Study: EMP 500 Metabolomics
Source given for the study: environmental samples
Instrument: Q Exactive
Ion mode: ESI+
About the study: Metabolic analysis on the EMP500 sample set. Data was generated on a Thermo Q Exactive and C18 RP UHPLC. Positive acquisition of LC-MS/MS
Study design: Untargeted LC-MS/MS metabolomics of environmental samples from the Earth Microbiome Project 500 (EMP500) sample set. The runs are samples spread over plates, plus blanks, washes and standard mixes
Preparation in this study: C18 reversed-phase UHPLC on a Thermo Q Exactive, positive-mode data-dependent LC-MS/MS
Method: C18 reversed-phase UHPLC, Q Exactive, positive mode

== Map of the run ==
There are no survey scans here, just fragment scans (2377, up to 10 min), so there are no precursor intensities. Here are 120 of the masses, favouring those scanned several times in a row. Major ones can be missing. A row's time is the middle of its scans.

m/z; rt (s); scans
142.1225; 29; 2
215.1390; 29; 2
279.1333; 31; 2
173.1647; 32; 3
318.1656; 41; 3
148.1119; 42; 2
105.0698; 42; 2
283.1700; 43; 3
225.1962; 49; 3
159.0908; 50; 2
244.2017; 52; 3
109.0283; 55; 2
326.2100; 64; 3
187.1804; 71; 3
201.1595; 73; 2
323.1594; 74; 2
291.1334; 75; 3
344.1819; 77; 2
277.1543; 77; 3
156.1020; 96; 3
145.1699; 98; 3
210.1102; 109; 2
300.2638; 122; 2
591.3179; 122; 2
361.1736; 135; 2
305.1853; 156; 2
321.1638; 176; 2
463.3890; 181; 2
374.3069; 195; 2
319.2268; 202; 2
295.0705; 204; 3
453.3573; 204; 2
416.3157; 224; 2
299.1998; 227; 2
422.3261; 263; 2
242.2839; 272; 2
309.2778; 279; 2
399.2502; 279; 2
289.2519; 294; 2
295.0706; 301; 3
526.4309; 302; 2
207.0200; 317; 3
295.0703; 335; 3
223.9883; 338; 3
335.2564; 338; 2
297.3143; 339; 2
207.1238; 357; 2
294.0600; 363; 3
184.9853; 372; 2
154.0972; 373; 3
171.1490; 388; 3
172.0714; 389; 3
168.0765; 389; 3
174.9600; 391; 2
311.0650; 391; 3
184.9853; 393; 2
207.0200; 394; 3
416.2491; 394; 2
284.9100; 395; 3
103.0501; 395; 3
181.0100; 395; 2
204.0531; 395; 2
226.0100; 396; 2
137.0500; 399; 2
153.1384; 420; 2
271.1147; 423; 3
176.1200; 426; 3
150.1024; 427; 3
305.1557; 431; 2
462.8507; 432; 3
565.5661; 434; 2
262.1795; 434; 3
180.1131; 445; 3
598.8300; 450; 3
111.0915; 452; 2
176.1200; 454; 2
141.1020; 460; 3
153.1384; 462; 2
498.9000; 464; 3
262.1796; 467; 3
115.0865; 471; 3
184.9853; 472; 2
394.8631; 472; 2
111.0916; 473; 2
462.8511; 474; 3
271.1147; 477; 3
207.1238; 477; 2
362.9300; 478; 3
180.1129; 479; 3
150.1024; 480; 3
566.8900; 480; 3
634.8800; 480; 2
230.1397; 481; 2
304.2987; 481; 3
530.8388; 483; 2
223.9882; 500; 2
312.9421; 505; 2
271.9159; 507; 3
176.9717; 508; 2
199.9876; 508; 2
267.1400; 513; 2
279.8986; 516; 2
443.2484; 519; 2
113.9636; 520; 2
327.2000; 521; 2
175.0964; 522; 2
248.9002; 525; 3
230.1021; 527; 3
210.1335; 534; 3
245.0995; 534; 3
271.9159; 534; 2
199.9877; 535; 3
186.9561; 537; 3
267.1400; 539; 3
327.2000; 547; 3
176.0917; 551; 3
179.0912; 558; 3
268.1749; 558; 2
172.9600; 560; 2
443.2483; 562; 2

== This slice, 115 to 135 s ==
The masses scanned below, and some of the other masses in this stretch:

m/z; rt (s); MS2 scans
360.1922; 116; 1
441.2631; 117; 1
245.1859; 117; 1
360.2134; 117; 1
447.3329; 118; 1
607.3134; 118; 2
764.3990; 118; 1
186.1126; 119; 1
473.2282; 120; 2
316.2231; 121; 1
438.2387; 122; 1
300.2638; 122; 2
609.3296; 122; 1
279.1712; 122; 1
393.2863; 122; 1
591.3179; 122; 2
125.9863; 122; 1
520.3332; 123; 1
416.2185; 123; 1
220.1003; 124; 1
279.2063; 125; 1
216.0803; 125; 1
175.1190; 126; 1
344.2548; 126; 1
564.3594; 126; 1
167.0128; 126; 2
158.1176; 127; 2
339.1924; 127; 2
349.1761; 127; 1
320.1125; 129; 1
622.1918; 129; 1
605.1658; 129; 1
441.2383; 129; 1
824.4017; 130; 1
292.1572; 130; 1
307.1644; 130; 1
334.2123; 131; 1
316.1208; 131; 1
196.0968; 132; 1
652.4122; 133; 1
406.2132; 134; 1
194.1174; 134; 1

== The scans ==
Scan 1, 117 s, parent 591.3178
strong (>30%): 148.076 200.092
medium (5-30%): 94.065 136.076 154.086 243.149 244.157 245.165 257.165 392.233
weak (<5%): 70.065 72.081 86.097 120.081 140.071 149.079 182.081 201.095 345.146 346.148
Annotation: Likely formula C33H42N4O6 ([M+H]+, ion C33H43N4O6+).
Peak formulas, by exact mass: 94.065: C6H8N+; 136.076: C8H10NO+; 148.076: C9H10NO+; 154.086: C8H12NO2+; 200.092: C9H14NO4+; 243.149: C15H19N2O+; 245.165: C15H21N2O+; 257.165: C16H21N2O+; 392.233: C24H30N3O2+

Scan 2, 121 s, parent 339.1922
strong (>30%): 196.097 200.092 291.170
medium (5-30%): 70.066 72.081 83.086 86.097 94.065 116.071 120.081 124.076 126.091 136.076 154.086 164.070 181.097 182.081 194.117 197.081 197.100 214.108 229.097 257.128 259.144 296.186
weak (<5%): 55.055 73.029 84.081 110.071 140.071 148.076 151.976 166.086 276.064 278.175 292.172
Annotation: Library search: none. Candidate ion formulas, none certain: C17H27N2O5+ 0.18. Fragments with one fitting formula: 154.086 C8H12NO2+, 136.076 C8H10NO+, 126.091 C7H12NO+, 124.076 C7H10NO+, 120.081 C8H10N+, 116.071 C5H10NO2+, 94.065 C6H8N+, 86.097 C5H12N+, 83.086 C6H11+, 72.081 C4H10N+, 70.066 C4H8N+.

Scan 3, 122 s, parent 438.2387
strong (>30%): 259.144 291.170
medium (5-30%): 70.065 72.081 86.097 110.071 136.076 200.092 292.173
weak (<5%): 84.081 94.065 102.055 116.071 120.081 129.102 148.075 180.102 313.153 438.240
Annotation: Ion formula probably C25H32N3O4+.
Peak formulas, by exact mass: 70.065: C4H8N+; 72.081: C4H10N+; 84.081: C5H10N+; 86.097: C5H12N+; 94.065: C6H8N+; 110.071: C5H8N3+; 136.076: C8H10NO+; 200.092: C9H14NO4+; 259.144: C15H19N2O2+; 291.170: C16H23N2O3+; 313.153: C18H21N2O3+; 438.240: precursor
Ranked candidates for C25H31N3O4 [M+H]+: O=C(Nc1ccccc1)C1OC(CCN2CC3CC(C2)c2cccc(=O)n2C3)CCC1O: 0.35; none of these: 0.65

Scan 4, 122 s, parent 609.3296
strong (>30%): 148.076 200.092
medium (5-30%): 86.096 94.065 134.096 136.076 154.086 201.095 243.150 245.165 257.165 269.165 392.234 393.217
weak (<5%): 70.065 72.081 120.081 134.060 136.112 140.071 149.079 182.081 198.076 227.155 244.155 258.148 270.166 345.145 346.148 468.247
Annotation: Ion formula probably C33H45N4O7+. This ion alone may not settle the call.
Peak formulas, by exact mass: 70.065: C4H8N+; 86.096: C5H12N+; 94.065: C6H8N+; 134.096: C9H12N+; 136.076: C8H10NO+; 148.076: C9H10NO+; 154.086: C8H12NO2+; 200.092: C9H14NO4+; 243.150: C15H19N2O+; 245.165: C15H21N2O+; 257.165: C16H21N2O+; 258.148: C16H20NO2+; 269.165: C17H21N2O+; 392.234: C24H30N3O2+; 393.217: C24H29N2O3+

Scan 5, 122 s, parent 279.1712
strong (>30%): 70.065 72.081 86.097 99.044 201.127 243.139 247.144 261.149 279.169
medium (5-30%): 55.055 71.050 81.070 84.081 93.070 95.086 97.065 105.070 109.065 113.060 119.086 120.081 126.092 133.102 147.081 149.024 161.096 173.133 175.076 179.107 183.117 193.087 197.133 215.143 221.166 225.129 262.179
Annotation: The ion is C15H23N2O3+. This scan alone may not settle the call.
Peak formulas, by exact mass: 55.055: C4H7+; 70.065: C4H8N+; 71.050: C4H7O+; 72.081: C4H10N+; 81.070: C6H9+; 84.081: C5H10N+; 86.097: C5H12N+; 93.070: C7H9+; 95.086: C7H11+; 97.065: C6H9O+; 99.044: C5H7O2+; 105.070: C8H9+; 109.065: C7H9O+; 113.060: C6H9O2+; 119.086: C9H11+; 120.081: C8H10N+; 126.092: C7H12NO+; 133.102: C10H13+; 147.081: C10H11O+; 149.024: C8H5O3+; 161.096: C11H13O+; 173.133: C13H17+; 175.076: C11H11O2+; 179.107: C11H15O2+; 183.117: C14H15+; 193.087: C11H13O3+; 201.127: C14H17O+; 221.166: C13H21N2O+; 247.144: C14H19N2O2+; 279.169: precursor

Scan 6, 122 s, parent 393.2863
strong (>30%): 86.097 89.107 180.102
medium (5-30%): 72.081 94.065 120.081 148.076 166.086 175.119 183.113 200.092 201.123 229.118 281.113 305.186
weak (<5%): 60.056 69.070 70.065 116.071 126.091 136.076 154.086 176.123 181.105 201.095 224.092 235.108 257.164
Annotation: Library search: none. Candidate ion formulas, none certain: C21H37N4O3+ 0.09. Fragments with one fitting formula: 120.081 C8H10N+, 94.065 C6H8N+, 89.107 C4H13N2+, 86.097 C5H12N+, 72.081 C4H10N+. Often a marker: 86.097 (leucine or isoleucine immonium); isomers are possible.

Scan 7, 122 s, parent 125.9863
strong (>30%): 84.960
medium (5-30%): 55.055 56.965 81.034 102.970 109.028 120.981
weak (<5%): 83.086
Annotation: Reads as calcium adduct ion (CaC3H4NO2+).

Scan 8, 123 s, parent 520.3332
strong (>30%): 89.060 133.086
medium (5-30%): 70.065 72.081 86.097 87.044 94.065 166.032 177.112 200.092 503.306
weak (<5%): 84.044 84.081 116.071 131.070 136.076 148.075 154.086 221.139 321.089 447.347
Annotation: The ion is C22H50NO12+. Class: Organooxygen compounds.
Peak formulas, by exact mass: 87.044: C4H7O2+; 89.060: C4H9O2+; 133.086: C6H13O3+; 177.112: C8H17O4+; 200.092: C9H14NO4+; 503.306: C22H47O12+

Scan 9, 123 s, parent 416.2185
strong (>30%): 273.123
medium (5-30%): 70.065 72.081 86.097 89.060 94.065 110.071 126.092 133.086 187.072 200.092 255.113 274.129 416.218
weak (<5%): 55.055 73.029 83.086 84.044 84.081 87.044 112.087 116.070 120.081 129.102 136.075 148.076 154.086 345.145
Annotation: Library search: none. Candidate ion formulas, none certain: C22H30N3O5+ 0.11. Fragments with one fitting formula: 126.092 C7H12NO+, 110.071 C5H8N3+, 94.065 C6H8N+, 89.060 C4H9O2+, 86.097 C5H12N+, 72.081 C4H10N+, 70.065 C4H8N+. Often a marker: 86.097 (leucine or isoleucine immonium); isomers are possible.

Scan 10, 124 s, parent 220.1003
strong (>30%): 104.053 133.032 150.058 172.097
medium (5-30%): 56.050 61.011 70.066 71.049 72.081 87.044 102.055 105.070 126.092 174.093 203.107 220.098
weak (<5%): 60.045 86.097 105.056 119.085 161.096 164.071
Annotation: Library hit: Met-C4:0; C9H17NO3S; [M+H]+; CCCC(=O)NC(CCSC)C(=O)O. Stereochemistry is not determined.
Peak formulas, by exact mass: 56.050: C3H6N+; 61.011: C2H5S+; 71.049: C4H7O+ (*C(=O)CCC); 102.055: C4H8NO2+; 104.053: C4H10NS+; 126.092: C7H12NO+; 133.032: C5H9O2S+ (*C(CCSC)C(=O)O); 150.058: C5H12NO2S+ (*NC(CCSC)C(=O)O); 172.097: C8H14NO3+; 220.098: precursor

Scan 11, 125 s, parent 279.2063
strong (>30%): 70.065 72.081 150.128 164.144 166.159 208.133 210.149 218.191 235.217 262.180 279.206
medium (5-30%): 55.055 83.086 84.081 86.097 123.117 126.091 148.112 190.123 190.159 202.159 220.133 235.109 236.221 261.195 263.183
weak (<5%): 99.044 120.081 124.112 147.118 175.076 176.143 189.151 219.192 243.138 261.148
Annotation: Likely formula C16H26N2O2 ([M+H]+, ion C16H27N2O2+).
Peak formulas, by exact mass: 55.055: C4H7+; 70.065: C4H8N+; 72.081: C4H10N+; 83.086: C6H11+; 84.081: C5H10N+; 86.097: C5H12N+; 99.044: C5H7O2+; 120.081: C8H10N+; 123.117: C9H15+; 126.091: C7H12NO+; 147.118: C11H15+; 148.112: C10H14N+; 150.128: C10H16N+; 164.144: C11H18N+; 166.159: C11H20N+; 190.123: C12H16NO+; 190.159: C13H20N+; 202.159: C14H20N+; 208.133: C12H18NO2+; 210.149: C12H20NO2+; 218.191: C15H24N+; 220.133: C13H18NO2+; 235.217: C15H27N2+; 261.195: C16H25N2O+; 262.180: C16H24NO2+; 279.206: precursor

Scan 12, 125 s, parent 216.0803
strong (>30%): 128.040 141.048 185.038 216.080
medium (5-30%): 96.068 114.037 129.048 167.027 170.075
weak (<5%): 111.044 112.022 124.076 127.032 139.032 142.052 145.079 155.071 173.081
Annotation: Tentatively Ovothiol B, CNC(Cc1c(S)ncn1C)C(=O)O (C8H13N3O2S, [M+H]+).
Peak formulas, by exact mass: 114.037: C5H8NS+; 129.048: C5H9N2S+; 139.032: C6H7N2S+; 141.048: C6H9N2S+; 167.027: C7H7N2OS+; 170.075: C7H12N3S+; 185.038: C7H9N2O2S+; 216.080: precursor
Ranked candidates for C8H13N3O2S [M+H]+: Ovothiol B, CNC(Cc1c(S)ncn1C)C(=O)O: 0.67; none of these: 0.33

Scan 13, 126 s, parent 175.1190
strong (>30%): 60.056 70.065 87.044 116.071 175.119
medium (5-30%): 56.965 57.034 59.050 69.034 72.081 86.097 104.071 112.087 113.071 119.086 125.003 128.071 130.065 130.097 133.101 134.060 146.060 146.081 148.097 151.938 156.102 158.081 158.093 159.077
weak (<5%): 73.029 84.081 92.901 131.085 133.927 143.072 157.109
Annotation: The ion is C6H15N4O2+.
Peak formulas, by exact mass: 57.034: C3H5O+; 59.050: C3H7O+; 69.034: C4H5O+; 70.065: C4H8N+; 72.081: C4H10N+; 73.029: C3H5O2+; 86.097: C5H12N+; 87.044: C4H7O2+; 104.071: C4H10NO2+; 112.087: C5H10N3+; 113.071: C5H9N2O+; 116.071: C5H10NO2+; 130.097: C5H12N3O+; 158.093: C6H12N3O2+; 175.119: precursor

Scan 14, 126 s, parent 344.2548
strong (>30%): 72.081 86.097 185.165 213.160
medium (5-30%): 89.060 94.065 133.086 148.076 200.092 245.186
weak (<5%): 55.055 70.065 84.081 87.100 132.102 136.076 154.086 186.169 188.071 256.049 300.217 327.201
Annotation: Likely formula C17H33N3O4 ([M+H]+, ion C17H34N3O4+). Class: Polypeptides.
Peak formulas, by exact mass: 70.065: C4H8N+; 72.081: C4H10N+; 86.097: C5H12N+; 94.065: C6H8N+; 132.102: C6H14NO2+; 148.076: C9H10NO+; 185.165: C10H21N2O+; 200.092: C9H14NO4+; 213.160: C11H21N2O2+; 245.186: C12H25N2O3+
Ranked candidates for C17H33N3O4 [M+H]+: Val-Ile-Ile, CCC(C)C(NC(=O)C(NC(=O)C(N)C(C)C)C(C)CC)C(=O)O: 0.06; Val-Ile-Leu, CCC(C)C(NC(=O)C(N)C(C)C)C(=O)NC(CC(C)C)C(=O)O: 0.04; Val-Leu-Ile, CCC(C)C(NC(=O)C(CC(C)C)NC(=O)C(N)C(C)C)C(=O)O: 0.03; none of these: 0.87

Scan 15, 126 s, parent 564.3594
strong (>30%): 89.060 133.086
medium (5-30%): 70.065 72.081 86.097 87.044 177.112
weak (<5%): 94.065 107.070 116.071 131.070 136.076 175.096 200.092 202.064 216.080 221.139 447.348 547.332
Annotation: The ion is C24H54NO13+. Class: Organooxygen compounds.
Peak formulas, by exact mass: 87.044: C4H7O2+; 89.060: C4H9O2+; 131.070: C6H11O3+; 133.086: C6H13O3+; 177.112: C8H17O4+; 200.092: C9H14NO4+

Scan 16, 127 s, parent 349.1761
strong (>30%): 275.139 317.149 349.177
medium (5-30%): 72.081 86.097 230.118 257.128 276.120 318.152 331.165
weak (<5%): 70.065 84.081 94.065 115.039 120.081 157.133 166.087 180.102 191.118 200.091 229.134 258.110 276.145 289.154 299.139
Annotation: The ion is C18H25N2O5+.
Peak formulas, by exact mass: 70.065: C4H8N+; 72.081: C4H10N+; 86.097: C5H12N+; 94.065: C6H8N+; 120.081: C8H10N+; 200.091: C9H14NO4+; 230.118: C14H16NO2+; 257.128: C15H17N2O2+; 275.139: C15H19N2O3+; 317.149: C17H21N2O4+; 331.165: C18H23N2O4+; 349.177: precursor

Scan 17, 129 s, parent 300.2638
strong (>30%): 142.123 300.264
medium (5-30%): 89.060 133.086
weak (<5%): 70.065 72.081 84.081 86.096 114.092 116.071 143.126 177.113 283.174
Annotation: Ion formula probably C16H34N3O2+.
Peak formulas, by exact mass: 86.096: C5H12N+; 142.123: C8H16NO+; 300.264: precursor

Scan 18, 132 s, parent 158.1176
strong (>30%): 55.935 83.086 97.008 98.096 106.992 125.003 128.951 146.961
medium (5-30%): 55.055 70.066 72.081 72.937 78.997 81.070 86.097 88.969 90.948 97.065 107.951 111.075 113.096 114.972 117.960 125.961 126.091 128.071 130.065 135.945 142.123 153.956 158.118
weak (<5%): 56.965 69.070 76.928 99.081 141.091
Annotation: The ion is C8H16NO2+. This scan alone may not settle the call. Some main peaks are unassigned, so the spectrum may be mixed.

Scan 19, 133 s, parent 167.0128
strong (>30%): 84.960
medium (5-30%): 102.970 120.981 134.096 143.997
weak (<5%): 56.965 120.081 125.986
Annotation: Reads as inorganic or metal-containing ion.

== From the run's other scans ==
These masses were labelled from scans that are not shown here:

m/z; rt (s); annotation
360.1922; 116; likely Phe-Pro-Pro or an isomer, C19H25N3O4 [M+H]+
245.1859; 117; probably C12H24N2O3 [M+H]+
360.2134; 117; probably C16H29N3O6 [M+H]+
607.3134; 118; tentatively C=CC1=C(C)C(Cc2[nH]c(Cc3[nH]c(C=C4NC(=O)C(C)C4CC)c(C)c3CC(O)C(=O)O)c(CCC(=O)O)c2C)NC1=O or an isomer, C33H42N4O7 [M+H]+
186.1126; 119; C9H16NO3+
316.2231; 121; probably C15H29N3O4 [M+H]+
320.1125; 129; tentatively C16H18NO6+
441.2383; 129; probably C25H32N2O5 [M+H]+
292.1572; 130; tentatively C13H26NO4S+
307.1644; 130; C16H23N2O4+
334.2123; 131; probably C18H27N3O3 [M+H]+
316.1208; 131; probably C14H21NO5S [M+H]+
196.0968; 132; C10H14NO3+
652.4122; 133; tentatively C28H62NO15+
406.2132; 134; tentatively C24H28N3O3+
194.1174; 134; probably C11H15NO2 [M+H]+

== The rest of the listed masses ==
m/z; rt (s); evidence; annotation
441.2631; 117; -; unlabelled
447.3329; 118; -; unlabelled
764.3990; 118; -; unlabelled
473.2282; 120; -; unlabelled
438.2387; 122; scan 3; tentatively C25H32N3O4+
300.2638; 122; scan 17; tentatively C16H34N3O2+
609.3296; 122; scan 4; tentatively C33H45N4O7+
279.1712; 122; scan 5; probably C15H23N2O3+
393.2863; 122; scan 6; unlabelled
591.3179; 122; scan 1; probably C33H42N4O6 [M+H]+
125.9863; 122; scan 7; probably a calcium adduct ion
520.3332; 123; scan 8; C22H50NO12+
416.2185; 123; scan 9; unlabelled
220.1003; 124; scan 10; putatively Met-C4:0, C9H17NO3S [M+H]+
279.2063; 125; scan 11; probably C16H26N2O2 [M+H]+
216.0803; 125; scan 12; tentatively Ovothiol B, C8H13N3O2S [M+H]+
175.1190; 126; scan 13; C6H15N4O2+
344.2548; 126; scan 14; probably C17H33N3O4 [M+H]+
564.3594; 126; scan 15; C24H54NO13+
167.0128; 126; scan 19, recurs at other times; probably an inorganic or metal-containing ion (perhaps background, or a peak's tail)
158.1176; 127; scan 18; probably C8H16NO2+ (the spectrum may be mixed)
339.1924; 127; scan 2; unlabelled
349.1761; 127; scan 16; C18H25N2O5+
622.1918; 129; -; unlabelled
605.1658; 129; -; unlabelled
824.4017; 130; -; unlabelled